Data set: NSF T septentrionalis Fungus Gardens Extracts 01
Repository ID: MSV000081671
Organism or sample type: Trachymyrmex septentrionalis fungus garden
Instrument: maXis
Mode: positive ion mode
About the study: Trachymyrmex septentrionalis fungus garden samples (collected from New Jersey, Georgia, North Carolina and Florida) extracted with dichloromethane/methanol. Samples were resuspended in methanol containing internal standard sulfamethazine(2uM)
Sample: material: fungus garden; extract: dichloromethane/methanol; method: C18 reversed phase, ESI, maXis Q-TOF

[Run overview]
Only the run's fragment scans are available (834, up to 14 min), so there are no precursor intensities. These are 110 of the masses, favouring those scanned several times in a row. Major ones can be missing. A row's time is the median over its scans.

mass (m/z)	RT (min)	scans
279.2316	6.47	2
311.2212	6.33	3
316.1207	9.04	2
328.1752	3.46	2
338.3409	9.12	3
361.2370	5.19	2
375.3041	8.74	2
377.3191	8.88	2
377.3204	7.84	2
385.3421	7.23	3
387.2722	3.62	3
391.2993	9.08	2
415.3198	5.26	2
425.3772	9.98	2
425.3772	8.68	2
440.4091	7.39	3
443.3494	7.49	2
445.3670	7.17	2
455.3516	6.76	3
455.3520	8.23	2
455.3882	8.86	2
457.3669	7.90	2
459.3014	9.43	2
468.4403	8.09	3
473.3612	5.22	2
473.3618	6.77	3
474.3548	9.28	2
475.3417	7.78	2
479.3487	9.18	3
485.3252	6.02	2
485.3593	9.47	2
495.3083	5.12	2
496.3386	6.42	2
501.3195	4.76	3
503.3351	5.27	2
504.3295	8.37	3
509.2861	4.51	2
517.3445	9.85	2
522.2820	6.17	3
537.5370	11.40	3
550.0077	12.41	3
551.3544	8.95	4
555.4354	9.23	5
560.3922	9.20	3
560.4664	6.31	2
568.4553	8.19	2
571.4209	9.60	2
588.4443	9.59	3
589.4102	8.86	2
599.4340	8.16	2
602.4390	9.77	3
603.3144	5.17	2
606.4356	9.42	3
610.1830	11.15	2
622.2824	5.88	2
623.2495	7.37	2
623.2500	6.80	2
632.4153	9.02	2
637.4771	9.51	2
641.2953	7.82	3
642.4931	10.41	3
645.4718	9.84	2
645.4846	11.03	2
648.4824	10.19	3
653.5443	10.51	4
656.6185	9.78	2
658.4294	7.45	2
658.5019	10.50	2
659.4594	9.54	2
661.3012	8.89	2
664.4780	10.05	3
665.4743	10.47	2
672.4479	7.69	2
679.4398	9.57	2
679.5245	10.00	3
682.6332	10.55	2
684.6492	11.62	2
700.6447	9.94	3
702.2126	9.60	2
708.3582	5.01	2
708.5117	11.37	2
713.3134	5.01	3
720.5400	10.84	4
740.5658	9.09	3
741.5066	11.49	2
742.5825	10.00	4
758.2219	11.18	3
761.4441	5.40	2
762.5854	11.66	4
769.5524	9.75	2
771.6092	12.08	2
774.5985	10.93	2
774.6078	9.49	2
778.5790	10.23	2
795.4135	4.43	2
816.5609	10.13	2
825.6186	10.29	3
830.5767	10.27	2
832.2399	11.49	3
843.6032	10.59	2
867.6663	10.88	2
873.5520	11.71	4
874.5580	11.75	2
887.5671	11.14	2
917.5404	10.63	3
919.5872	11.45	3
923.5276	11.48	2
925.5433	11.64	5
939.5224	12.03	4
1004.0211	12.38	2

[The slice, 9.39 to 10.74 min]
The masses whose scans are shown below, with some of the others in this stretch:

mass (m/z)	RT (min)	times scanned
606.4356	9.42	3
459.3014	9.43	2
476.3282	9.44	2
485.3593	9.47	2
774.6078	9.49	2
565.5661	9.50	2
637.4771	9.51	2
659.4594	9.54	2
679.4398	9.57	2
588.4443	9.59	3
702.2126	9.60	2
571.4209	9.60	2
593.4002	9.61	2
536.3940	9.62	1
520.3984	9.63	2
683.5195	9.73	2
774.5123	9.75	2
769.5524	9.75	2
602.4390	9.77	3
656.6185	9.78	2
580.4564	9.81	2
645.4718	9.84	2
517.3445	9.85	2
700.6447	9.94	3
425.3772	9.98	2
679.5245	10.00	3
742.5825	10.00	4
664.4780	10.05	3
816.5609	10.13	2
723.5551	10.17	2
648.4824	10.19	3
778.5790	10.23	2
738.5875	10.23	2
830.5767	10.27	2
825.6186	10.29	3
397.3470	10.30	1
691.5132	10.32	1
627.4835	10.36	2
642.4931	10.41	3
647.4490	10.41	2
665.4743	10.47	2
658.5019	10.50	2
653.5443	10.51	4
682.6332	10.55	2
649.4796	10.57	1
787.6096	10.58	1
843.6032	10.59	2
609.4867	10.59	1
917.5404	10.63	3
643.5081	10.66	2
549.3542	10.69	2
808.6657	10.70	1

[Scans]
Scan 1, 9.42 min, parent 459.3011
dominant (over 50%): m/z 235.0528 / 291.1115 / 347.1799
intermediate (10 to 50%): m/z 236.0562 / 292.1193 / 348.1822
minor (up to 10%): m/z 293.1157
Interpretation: Ion formula probably C28H44O3P+. A better scan would help confirm this.

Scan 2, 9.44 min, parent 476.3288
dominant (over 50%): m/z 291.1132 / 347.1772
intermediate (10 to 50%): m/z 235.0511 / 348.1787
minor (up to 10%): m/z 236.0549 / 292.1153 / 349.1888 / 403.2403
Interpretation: Tentatively bis(2,4-ditert-butylphenyl) hydrogen phosphite, CC(C)(C)c1ccc(OP(O)Oc2ccc(C(C)(C)C)cc2C(C)(C)C)c(C(C)(C)C)c1 (C28H43O3P, [M+NH4]+). Class: Benzene and substituted derivatives.
Ranked candidates for C28H43O3P [M+NH4]+:
56% bis(2,4-ditert-butylphenyl) hydrogen phosphite, CC(C)(C)c1ccc(OP(O)Oc2ccc(C(C)(C)C)cc2C(C)(C)C)c(C(C)(C)C)c1
44% not listed

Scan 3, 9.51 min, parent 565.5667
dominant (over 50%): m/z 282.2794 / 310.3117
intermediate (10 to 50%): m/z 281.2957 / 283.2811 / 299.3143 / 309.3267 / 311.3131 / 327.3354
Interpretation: [M+H]+ of C36H72N2O2; probably N-[2-(hexadecanoylamino)ethyl]octadecanamide, CCCCCCCCCCCCCCCCCC(=O)NCCNC(=O)CCCCCCCCCCCCCCC or a near isomer.

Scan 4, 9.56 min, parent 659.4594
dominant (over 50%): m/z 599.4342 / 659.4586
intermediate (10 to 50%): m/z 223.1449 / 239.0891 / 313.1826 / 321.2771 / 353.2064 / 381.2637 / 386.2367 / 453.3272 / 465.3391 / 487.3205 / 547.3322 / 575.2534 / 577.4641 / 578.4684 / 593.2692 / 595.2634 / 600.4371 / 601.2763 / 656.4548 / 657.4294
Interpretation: Ion formula probably C36H64N2NaO7+. A better scan would help confirm this.

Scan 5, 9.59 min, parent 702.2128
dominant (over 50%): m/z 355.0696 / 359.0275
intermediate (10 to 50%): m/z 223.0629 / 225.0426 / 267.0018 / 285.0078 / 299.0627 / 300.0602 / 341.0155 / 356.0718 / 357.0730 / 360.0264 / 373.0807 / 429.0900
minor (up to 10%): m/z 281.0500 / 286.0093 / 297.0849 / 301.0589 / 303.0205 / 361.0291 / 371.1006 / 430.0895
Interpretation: Reads as siloxane background ion.

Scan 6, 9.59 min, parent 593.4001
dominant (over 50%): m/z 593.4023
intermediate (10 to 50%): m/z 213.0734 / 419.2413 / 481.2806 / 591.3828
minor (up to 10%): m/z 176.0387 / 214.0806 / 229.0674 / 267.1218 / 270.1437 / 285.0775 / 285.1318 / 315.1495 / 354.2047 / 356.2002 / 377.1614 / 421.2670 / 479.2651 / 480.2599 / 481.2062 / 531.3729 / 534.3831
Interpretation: Ion formula probably C32H58NaO8+. A better scan would help confirm this.

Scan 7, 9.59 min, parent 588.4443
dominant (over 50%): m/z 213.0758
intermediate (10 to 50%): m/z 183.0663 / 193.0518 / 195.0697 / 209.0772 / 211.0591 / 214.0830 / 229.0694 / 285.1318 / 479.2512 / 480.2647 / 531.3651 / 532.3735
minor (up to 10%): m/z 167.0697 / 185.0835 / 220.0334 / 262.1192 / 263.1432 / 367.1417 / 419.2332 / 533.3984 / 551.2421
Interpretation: Ion formula probably C32H62NO8+. Another ion of the same compound would help confirm this.

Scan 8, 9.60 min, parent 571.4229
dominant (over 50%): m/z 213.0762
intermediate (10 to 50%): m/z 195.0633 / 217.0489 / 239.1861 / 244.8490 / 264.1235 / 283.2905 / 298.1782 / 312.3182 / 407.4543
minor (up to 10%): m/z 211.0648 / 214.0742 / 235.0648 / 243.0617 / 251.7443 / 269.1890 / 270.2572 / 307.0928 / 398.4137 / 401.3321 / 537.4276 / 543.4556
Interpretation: Ion formula probably C32H59O8+. A better scan would help confirm this.
Ranked candidates for C32H58O8 [M+H]+:
9% tris(2-ethylhexyl) 2-acetyloxypropane-1,2,3-tricarboxylate, CCCCC(CC)COC(=O)CC(CC(=O)OCC(CC)CCCC)(OC(C)=O)C(=O)OCC(CC)CCCC
3% CCCCOC(=O)C(CCCC)(CCCC)C(O)(C(=O)OCCCC)C(CCCC)(C(C)=O)C(=O)OCCCC
88% not listed

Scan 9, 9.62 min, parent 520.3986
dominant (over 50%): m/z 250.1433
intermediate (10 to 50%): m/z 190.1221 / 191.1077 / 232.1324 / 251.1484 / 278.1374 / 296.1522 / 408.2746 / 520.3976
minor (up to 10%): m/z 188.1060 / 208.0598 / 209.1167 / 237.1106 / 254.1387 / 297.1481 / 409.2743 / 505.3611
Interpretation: Ion formula probably C31H54NO5+. A better scan would help confirm this.

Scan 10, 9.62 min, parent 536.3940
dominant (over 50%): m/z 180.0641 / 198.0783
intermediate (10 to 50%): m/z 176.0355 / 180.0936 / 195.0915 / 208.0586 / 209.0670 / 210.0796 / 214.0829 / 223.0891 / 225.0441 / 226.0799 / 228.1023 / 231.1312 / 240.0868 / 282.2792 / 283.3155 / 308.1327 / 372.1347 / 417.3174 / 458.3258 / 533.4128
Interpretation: Ion formula probably C31H54NO6+. A better scan would help confirm this.

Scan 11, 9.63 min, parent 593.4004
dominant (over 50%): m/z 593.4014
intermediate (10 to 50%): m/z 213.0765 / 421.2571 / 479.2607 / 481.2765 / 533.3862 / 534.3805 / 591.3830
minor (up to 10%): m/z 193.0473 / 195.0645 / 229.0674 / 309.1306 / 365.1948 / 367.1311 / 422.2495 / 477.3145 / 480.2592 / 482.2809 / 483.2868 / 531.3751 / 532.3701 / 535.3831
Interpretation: Ion formula probably C32H58NaO8+. A better scan would help confirm this.

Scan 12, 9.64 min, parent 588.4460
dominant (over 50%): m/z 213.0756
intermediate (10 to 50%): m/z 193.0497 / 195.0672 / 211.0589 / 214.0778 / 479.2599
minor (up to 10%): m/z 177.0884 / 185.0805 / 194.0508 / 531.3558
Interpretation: Ion formula probably C32H62NO8+. Another ion of the same compound would help confirm this.

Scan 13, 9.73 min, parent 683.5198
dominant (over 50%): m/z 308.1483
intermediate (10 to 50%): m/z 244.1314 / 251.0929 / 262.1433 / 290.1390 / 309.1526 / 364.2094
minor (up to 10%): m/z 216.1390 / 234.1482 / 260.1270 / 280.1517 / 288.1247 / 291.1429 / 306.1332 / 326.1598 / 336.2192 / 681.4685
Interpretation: Ion formula probably C38H71N2O8+. Another ion of the same compound would help confirm this.

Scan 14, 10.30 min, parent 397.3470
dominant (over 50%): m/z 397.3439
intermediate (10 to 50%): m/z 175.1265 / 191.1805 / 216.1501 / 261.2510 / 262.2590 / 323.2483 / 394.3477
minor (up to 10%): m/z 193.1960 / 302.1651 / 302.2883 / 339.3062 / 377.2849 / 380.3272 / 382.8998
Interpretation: Ion formula probably C28H45O+. A better scan would help confirm this.

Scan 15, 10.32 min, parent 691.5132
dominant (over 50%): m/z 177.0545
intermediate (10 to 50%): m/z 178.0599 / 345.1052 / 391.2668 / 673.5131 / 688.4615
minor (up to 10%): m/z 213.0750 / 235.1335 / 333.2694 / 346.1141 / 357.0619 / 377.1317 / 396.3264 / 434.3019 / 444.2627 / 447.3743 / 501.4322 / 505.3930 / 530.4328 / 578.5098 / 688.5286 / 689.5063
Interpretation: Ion formula probably C41H71O8+.

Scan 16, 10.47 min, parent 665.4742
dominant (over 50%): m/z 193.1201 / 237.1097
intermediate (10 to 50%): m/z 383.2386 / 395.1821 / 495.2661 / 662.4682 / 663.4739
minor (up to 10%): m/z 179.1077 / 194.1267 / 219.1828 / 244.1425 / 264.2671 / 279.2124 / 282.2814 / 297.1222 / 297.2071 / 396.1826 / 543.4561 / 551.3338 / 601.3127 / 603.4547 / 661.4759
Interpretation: Ion formula probably C40H66NaO6+. Another ion of the same compound would help confirm this.

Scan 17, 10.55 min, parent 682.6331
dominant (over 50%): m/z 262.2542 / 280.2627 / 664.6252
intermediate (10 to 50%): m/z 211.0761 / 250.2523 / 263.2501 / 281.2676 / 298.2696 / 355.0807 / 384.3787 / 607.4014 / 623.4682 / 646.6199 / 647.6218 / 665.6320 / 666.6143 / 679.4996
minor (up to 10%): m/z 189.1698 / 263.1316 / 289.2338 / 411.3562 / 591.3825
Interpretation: Ion C42H84NO5+, likely [M+H]+ of C42H83NO5; structure open.

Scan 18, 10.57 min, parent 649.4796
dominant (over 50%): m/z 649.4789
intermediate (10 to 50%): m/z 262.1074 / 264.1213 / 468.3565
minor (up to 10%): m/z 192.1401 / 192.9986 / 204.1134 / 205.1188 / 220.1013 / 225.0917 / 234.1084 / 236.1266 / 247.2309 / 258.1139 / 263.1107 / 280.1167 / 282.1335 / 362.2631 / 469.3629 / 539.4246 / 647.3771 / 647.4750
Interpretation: Ion formula probably C37H70KO6+. Another ion of the same compound would help confirm this.

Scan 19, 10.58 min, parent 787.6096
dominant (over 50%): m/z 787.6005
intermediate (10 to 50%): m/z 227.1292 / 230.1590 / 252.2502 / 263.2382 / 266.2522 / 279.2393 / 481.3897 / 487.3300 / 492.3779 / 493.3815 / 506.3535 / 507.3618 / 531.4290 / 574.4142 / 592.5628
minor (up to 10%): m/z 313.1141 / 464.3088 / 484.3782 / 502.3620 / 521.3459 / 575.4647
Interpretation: Ion formula probably C46H84NaO8+. Another ion of the same compound would help confirm this.

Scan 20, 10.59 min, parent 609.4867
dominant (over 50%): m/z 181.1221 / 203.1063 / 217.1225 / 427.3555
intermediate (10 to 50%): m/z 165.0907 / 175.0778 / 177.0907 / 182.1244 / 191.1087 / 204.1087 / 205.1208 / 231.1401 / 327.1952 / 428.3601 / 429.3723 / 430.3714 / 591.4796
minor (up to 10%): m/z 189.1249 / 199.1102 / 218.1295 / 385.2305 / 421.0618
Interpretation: Ion formula probably C40H65O4+.

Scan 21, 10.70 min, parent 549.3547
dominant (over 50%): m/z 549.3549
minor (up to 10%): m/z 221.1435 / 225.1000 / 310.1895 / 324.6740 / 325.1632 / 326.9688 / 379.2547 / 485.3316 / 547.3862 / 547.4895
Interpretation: Ion formula probably C33H50NaO5+. Another ion of the same compound would help confirm this.

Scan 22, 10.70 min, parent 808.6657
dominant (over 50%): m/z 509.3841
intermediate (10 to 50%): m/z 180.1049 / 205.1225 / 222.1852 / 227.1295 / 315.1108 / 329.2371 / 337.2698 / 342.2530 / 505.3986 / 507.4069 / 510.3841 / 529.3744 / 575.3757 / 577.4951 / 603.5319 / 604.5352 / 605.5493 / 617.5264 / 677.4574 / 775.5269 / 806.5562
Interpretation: Ion formula probably C48H90NO8+.

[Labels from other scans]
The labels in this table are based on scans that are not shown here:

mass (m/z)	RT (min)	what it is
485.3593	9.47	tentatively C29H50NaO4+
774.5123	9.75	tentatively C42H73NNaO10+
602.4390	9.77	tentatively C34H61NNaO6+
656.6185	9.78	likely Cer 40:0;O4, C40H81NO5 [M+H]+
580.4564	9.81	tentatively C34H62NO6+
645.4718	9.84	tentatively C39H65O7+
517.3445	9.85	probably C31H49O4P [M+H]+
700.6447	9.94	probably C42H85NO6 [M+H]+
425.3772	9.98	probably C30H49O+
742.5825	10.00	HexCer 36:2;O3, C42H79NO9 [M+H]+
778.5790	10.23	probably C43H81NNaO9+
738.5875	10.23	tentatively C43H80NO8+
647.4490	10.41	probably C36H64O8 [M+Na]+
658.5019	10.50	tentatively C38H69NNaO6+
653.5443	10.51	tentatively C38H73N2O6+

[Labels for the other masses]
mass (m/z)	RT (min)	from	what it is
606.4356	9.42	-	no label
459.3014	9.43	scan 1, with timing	probably [M+H]+ of the molecule that gives 476.3282 (C28H43O3P), usually a lab contaminant
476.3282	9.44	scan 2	tentatively bis(2,4-ditert-butylphenyl) hydrogen phosphite, C28H43O3P [M+NH4]+, usually a lab contaminant
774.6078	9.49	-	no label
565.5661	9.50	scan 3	likely N-[2-(hexadecanoylamino)ethyl]octadecanamide or an isomer, C36H72N2O2 [M+H]+, usually a lab contaminant
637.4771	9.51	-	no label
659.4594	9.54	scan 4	tentatively C36H64N2NaO7+
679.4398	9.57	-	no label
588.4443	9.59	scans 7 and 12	tentatively C32H62NO8+
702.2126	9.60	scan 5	probably a siloxane background ion
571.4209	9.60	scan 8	tentatively C32H59O8+
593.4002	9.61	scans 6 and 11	tentatively C32H58NaO8+
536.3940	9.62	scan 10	tentatively C31H54NO6+
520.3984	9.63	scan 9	tentatively C31H54NO5+
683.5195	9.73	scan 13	tentatively C38H71N2O8+
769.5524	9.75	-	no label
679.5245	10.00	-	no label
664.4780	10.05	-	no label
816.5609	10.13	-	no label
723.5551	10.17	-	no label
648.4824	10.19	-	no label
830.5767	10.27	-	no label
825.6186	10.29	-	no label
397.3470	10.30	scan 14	tentatively C28H45O+
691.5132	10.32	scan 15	tentatively C41H71O8+
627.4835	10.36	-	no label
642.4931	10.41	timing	probably [M+NH4]+ of the molecule that gives 647.4490 (C36H64O8)
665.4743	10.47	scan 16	tentatively C40H66NaO6+
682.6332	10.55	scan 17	probably C42H83NO5 [M+H]+
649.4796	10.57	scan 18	tentatively C37H70KO6+
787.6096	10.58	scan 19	tentatively C46H84NaO8+
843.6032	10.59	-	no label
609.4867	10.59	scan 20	tentatively C40H65O4+
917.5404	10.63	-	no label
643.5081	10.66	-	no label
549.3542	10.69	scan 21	tentatively C33H50NaO5+
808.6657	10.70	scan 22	tentatively C48H90NO8+

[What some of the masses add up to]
- At 9.44 min, 2 masses probably come from one molecule, tentatively bis(2,4-ditert-butylphenyl) hydrogen phosphite (C28H43O3P), usually a lab contaminant: 476.3282 [M+NH4]+ and 459.3014 [M+H]+.
- At 10.41 min, 2 masses probably come from one molecule, C36H64O8: 647.4490 [M+Na]+ and 642.4931 [M+NH4]+.